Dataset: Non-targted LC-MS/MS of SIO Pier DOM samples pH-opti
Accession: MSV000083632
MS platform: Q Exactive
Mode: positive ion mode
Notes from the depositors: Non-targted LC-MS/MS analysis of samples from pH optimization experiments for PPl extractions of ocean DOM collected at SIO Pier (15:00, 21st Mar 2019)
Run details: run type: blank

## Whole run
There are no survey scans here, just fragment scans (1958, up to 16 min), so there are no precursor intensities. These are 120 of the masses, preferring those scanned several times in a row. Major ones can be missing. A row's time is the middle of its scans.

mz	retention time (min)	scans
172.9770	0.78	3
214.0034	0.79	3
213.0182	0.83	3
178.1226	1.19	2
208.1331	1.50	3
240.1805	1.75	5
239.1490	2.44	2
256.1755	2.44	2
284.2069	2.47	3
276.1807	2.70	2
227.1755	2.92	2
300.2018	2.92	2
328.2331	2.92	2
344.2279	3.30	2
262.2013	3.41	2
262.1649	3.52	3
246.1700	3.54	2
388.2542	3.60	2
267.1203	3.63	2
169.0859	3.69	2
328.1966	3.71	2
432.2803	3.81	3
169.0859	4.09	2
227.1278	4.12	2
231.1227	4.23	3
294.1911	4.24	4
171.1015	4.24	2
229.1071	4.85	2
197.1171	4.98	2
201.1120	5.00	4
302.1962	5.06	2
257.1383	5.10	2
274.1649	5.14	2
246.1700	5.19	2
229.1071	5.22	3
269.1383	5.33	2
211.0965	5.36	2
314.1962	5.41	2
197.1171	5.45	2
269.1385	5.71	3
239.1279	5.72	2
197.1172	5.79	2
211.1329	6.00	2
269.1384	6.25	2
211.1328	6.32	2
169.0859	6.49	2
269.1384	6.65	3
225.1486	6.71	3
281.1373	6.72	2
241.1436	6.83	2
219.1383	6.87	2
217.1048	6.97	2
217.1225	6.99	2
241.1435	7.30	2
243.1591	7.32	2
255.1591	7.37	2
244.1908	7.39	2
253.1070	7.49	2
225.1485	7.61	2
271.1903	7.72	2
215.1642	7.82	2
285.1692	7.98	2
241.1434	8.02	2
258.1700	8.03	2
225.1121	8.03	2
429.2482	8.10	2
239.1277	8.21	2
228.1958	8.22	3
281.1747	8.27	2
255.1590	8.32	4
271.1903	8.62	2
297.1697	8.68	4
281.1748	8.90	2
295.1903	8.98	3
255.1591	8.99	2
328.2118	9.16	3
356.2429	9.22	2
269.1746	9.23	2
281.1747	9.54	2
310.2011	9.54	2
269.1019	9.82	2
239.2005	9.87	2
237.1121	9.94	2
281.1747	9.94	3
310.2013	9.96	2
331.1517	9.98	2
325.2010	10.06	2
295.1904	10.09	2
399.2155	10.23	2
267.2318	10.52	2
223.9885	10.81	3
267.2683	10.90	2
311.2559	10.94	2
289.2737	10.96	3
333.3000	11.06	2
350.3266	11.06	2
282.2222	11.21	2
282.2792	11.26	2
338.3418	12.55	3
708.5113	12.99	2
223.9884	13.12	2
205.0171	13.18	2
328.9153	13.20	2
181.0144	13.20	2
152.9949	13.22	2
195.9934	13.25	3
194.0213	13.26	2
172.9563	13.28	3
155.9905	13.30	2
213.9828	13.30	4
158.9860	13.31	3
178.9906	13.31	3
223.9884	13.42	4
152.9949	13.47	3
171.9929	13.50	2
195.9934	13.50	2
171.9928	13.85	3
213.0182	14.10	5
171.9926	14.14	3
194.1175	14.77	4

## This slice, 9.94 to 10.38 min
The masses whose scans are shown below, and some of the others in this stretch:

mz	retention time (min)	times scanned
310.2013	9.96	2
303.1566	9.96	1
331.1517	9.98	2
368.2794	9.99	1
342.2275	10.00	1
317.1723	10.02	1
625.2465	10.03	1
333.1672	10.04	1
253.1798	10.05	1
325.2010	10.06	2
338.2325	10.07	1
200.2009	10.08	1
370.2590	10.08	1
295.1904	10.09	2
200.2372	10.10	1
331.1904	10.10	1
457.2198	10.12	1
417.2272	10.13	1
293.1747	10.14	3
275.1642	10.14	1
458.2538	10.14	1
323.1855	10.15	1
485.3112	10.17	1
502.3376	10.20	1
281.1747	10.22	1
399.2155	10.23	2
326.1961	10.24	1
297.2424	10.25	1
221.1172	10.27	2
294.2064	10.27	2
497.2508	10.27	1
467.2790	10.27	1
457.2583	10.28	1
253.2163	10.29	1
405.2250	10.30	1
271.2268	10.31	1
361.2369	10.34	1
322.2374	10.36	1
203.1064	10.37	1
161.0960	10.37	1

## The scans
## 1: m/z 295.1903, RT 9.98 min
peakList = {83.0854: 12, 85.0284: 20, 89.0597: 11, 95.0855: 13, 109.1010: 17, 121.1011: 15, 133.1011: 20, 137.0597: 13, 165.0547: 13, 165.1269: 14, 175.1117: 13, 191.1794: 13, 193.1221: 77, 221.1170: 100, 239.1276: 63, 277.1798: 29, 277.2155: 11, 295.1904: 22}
Assigned product ions: 239.1276 C13H19O4+, 221.1170 C13H17O3+, 193.1221 C12H17O2+. Composition C17H27O4+; not identified further. Confidence 0.99.

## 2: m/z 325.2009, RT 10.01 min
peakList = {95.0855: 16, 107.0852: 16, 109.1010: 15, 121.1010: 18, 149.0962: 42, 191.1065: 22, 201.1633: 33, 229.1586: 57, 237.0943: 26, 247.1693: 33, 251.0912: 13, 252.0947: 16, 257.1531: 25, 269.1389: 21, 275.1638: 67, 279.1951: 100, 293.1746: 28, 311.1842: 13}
Fragments: 279.1951 C17H27O3+, 275.1638 C17H23O3+, 247.1693 C16H23O2+, 229.1586 C16H21O+, 201.1633 C15H21+, 149.0962 C10H13O+. Composition C18H29O5+; not identified further. Confidence 1.00.

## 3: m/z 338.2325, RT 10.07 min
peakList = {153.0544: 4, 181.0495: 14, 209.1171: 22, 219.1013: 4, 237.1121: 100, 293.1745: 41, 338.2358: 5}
Assigned ions: 293.1745 C17H25O4+, 237.1121 C13H17O4+, 209.1171 C12H17O3+, 181.0495 C9H9O4+. Ion formula probably C19H32NO4+. Confidence 0.80.

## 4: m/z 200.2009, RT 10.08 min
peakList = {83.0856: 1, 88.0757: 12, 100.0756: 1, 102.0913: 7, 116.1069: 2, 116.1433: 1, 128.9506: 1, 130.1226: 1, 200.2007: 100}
Assigned product ions: 116.1433 C7H18N+, 116.1069 C6H14NO+, 102.0913 C5H12NO+, 88.0757 C4H10NO+. Likely Dodecanamide, CCCCCCCCCCCC(N)=O or a close isomer (C12H25NO, [M+H]+). Confidence 0.82. Likely class: Fatty Acyls.

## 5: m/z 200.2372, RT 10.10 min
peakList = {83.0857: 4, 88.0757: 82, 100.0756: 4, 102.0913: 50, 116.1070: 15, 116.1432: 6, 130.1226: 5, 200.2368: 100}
Fragments: 116.1432 C7H18N+, 83.0857 C6H11+. Composition C13H30N+; not identified further.

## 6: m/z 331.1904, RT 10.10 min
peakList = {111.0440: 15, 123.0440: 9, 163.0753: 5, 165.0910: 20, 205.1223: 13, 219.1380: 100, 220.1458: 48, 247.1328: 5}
Peaks explained: 219.1380 C14H19O2+, 205.1223 C13H17O2+, 165.0910 C10H13O2+, 111.0440 C6H7O2+. Composition C20H27O4+; not identified further. Confidence 0.96.

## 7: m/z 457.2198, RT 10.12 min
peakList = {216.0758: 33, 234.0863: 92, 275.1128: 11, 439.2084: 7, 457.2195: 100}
Tentative formulas, best first: C24H34NaO7+, score 0.89. If right, neutral C24H34O7, [M+Na]+. Assuming C24H34NaO7+: fragment formulas: 439.2084 C24H32NaO6+, 275.1128 C12H19O7+. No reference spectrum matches.

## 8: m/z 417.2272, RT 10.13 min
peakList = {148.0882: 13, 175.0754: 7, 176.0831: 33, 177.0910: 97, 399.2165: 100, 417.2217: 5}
Fragment formulas: 399.2165 C24H31O5+, 177.0910 C11H13O2+, 175.0754 C11H11O2+. Composition C24H33O6+; not identified further. Confidence 0.98.

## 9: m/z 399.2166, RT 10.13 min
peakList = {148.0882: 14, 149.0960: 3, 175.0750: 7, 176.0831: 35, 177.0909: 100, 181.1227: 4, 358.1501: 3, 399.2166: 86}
Assigned ions: 181.1227 C11H17O2+, 177.0909 C11H13O2+, 175.0750 C11H11O2+. Composition C24H31O5+; not identified further. Confidence 0.99.

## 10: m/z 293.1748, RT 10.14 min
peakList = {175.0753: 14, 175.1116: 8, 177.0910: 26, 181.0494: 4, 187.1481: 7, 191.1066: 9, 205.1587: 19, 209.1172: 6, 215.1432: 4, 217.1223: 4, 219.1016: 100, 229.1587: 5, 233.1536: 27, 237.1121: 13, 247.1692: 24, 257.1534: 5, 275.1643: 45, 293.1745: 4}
Fragment formulas: 275.1643 C17H23O3+, 233.1536 C15H21O2+, 219.1016 C13H15O3+, 177.0910 C11H13O2+. Composition C17H25O4+; not identified further. Confidence 0.97.

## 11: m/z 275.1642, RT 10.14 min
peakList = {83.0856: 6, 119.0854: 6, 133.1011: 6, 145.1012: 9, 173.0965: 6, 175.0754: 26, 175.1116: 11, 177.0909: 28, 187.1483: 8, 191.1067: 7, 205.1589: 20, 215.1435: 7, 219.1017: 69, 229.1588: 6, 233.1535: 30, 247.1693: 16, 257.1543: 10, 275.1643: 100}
Assigned ions: 233.1535 C15H21O2+, 219.1017 C13H15O3+, 177.0909 C11H13O2+. Composition C17H23O3+; not identified further. Confidence 0.99.

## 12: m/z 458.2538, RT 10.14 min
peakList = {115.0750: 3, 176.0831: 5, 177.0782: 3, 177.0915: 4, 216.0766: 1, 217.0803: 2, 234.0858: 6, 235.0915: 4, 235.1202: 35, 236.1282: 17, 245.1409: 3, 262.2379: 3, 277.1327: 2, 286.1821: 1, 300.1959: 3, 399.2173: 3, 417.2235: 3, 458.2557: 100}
Composition C26H36NO6+; not identified further. Another ion of the same compound would help confirm this. Confidence 0.95.

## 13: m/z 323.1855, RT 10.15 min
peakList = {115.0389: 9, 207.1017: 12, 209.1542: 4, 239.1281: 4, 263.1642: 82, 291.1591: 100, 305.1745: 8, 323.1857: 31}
Assigned product ions: 291.1591 C17H23O4+, 263.1642 C16H23O3+, 207.1017 C12H15O3+. Likely formula C18H26O5 ([M+H]+, ion C18H27O5+). Confidence 0.97.

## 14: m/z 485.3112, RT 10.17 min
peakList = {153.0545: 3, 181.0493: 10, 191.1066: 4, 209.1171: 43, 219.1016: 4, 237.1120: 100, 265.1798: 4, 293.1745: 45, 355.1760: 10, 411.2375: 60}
Fragments: 411.2375 C22H35O7+, 355.1760 C18H27O7+, 293.1745 C17H25O4+, 237.1120 C13H17O4+, 209.1171 C12H17O3+, 181.0493 C9H9O4+. Likely formula C26H44O8 ([M+H]+, ion C26H45O8+). Confidence 0.88. Likely class: Carboxylic acids and derivatives.
Ranked candidates for C26H44O8 [M+H]+: 20% tetrabutyl cyclohexane-1,2,4,5-tetracarboxylate, CCCCOC(=O)C1CC(C(=O)OCCCC)C(C(=O)OCCCC)CC1C(=O)OCCCC; 16% CC(C)COC(=O)C1CC(C(=O)OCC(C)C)C(C(=O)OCC(C)C)CC1C(=O)OCC(C)C; 4% tetrabutyl cyclohexane-1,1,2,2-tetracarboxylate, CCCCOC(=O)C1(C(=O)OCCCC)CCCCC1(C(=O)OCCCC)C(=O)OCCCC; 3% CC(C)COC(=O)C1(C(=O)OCC(C)C)CCCCC1(C(=O)OCC(C)C)C(=O)OCC(C)C; 57% none of these

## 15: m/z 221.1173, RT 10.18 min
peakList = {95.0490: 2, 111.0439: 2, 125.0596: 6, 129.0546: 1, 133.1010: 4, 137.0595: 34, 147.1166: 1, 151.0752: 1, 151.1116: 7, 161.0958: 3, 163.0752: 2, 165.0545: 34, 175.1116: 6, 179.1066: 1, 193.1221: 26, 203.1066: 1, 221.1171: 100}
Fragments: 165.0545 C9H9O3+, 137.0595 C8H9O2+. Composition C13H17O3+; not identified further. Possibly formed in the source. Confidence 1.00.

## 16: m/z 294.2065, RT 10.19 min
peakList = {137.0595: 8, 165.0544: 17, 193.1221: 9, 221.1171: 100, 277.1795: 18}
Assigned ions: 277.1795 C17H25O3+, 221.1171 C13H17O3+, 193.1221 C12H17O2+, 165.0544 C9H9O3+. Composition C17H28NO3+; not identified further. Confidence 1.00.

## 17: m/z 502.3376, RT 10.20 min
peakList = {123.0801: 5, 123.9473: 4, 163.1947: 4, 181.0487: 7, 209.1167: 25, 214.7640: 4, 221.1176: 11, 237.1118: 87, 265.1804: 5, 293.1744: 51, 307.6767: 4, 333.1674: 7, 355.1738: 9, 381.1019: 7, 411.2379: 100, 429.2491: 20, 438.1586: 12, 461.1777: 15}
Comes out with scan 14, and the two masses fit one molecule, C26H44O8, as [M+H]+ there and [M+NH4]+ here. That would make the ion C26H48NO8+.

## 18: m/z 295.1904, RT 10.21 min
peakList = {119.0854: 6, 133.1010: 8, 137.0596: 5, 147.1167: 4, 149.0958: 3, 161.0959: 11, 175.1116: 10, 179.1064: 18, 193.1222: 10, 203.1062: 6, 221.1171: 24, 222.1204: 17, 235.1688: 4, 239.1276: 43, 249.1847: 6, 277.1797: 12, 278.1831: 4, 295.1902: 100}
Peaks explained: 277.1797 C17H25O3+, 239.1276 C13H19O4+, 221.1171 C13H17O3+, 179.1064 C11H15O2+. Likely formula C17H26O4 ([M+H]+, ion C17H27O4+). Confidence 0.94.

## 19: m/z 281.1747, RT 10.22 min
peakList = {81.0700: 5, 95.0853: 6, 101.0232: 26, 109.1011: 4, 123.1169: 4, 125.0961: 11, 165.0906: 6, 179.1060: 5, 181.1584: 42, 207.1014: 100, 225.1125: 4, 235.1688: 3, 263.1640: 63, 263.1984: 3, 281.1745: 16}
Fragments: 263.1640 C16H23O3+, 207.1014 C12H15O3+. Composition C16H25O4+; not identified further. Confidence 1.00.

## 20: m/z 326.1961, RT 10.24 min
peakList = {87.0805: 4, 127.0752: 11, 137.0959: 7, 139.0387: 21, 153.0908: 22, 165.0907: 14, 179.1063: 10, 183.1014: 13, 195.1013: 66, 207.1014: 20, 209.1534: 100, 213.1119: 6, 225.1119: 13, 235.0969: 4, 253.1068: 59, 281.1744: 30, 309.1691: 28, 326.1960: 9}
Assigned ions: 309.1691 C17H25O5+, 281.1744 C16H25O4+, 253.1068 C13H17O5+, 209.1534 C13H21O2+, 195.1013 C11H15O3+, 153.0908 C9H13O2+. Likely formula C17H24O5 ([M+NH4]+, ion C17H28NO5+). Confidence 0.87.

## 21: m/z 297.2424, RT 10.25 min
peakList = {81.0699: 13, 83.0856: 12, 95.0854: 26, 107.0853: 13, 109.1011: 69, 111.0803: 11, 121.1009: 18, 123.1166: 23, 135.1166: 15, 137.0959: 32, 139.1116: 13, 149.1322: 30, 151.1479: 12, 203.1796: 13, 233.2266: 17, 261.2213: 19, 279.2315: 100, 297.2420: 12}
Assigned product ions: 279.2315 C18H31O2+, 149.1322 C11H17+, 137.0959 C9H13O+, 123.1166 C9H15+, 109.1011 C8H13+, 95.0854 C7H11+. Likely formula C18H32O3 ([M+H]+, ion C18H33O3+). Confidence 0.76.

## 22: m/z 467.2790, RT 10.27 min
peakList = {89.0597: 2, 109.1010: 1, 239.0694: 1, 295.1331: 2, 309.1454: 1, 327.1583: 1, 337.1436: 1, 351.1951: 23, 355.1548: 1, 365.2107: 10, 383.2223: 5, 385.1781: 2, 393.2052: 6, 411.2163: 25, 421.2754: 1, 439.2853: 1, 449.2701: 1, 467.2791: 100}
Peaks explained: 411.2163 C25H31O5+, 365.2107 C24H29O3+, 351.1951 C23H27O3+. Composition C29H39O5+; not identified further. Confidence 0.90.

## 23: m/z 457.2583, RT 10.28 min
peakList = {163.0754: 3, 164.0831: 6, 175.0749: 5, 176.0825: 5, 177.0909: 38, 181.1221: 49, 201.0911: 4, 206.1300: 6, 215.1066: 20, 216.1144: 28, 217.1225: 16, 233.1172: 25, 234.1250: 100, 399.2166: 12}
Fragments: 399.2166 C24H31O5+, 233.1172 C14H17O3+, 217.1225 C14H17O2+, 215.1066 C14H15O2+, 181.1221 C11H17O2+, 177.0909 C11H13O2+. Ion formula probably C27H37O6+. Confidence 0.51.

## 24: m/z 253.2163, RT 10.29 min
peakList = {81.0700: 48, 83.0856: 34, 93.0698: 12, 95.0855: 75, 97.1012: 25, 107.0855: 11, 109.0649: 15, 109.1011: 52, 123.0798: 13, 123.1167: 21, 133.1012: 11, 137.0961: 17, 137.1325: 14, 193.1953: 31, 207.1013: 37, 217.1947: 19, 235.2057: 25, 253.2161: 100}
Composition C16H29O2+; not identified further. Confidence 1.00.

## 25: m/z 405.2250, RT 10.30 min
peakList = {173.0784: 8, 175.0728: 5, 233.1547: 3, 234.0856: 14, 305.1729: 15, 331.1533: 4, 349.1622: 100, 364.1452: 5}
Precursor loses C4H8 to 349.1622. Tentative formulas, best first: C21H34NaO6+, score 0.18. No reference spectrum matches.

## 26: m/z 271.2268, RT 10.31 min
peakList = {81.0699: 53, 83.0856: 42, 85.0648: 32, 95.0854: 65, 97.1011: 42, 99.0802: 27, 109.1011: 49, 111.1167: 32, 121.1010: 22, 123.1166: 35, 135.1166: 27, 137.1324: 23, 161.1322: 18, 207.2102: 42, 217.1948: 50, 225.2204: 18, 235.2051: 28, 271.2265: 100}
Fragments: 217.1948 C16H25+, 109.1011 C8H13+, 95.0854 C7H11+, 81.0699 C6H9+. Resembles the [M+H]+ spectrum of 12-Hydroxy lauric acid (O=C(O)CCCCCCCCCCCO, m/z 217.1798); the precursor differs by +C4H6. 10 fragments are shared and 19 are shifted. So [M+H]+ of C16H30O3. The link is tentative.

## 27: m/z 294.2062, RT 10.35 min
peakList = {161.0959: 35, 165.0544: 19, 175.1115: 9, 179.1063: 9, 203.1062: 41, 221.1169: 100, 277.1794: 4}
Composition C17H28NO3+; not identified further. Confidence 1.00. Likely class: Benzene and substituted derivatives.

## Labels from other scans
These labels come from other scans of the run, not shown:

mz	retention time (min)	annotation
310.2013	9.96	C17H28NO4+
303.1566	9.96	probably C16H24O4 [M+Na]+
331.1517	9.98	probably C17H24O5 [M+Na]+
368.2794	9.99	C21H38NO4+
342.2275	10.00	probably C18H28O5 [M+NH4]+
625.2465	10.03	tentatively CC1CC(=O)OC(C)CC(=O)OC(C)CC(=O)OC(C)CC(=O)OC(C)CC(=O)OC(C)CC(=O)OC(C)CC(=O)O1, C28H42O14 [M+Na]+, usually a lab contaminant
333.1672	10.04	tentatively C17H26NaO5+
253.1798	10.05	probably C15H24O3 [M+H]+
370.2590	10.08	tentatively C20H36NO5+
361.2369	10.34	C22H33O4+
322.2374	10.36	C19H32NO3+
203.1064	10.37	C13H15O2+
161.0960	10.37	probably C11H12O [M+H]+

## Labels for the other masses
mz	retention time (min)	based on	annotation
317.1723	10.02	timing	probably [M+Na]+ of the molecule that gives 295.1904 (C17H26O4)
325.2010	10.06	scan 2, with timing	probably [M+H]+ of the molecule that gives 342.2275 (C18H28O5)
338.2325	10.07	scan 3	tentatively C19H32NO4+
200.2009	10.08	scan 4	likely Dodecanamide or an isomer, C12H25NO [M+H]+, usually a lab contaminant
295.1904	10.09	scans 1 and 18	probably C17H26O4 [M+H]+
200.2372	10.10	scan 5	probably C13H30N+
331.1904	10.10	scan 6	C20H27O4+
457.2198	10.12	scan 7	unassigned
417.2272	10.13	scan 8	C24H33O6+
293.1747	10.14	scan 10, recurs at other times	C17H25O4+ (perhaps background, or a peak's tail)
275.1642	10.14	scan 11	C17H23O3+
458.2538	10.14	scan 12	probably C26H36NO6+
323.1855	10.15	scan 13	probably C18H26O5 [M+H]+
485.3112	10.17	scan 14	probably C26H44O8 [M+H]+
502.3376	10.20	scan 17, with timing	probably [M+NH4]+ of the molecule that gives 485.3112 (C26H44O8)
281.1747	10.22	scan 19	C16H25O4+
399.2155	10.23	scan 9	C24H31O5+
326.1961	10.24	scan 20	probably C17H24O5 [M+NH4]+
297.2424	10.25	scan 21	probably C18H32O3 [M+H]+
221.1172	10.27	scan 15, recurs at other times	C13H17O3+ (perhaps background, or a peak's tail)
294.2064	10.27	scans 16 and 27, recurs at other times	C17H28NO3+ (perhaps background, or a peak's tail)
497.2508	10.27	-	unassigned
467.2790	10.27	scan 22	C29H39O5+
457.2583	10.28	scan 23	tentatively C27H37O6+
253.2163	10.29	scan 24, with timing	probably [M+H-H2O]+ of the molecule that gives 271.2268 (C16H30O3)
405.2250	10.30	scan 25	unassigned
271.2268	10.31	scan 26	probably C16H30O3 [M+H]+

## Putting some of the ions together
- At 10.00 min, 2 masses probably come from one molecule, C18H28O5: 342.2275 [M+NH4]+ and 325.2010 [M+H]+.
- At 10.09 min, 2 masses probably come from one molecule, C17H26O4: 295.1904 [M+H]+ and 317.1723 [M+Na]+.
- At 10.17 min, 2 masses probably come from one molecule, C26H44O8: 485.3112 [M+H]+ and 502.3376 [M+NH4]+.
- At 10.31 min, 2 masses probably come from one molecule, C16H30O3: 271.2268 [M+H]+ and 253.2163 [M+H-H2O]+.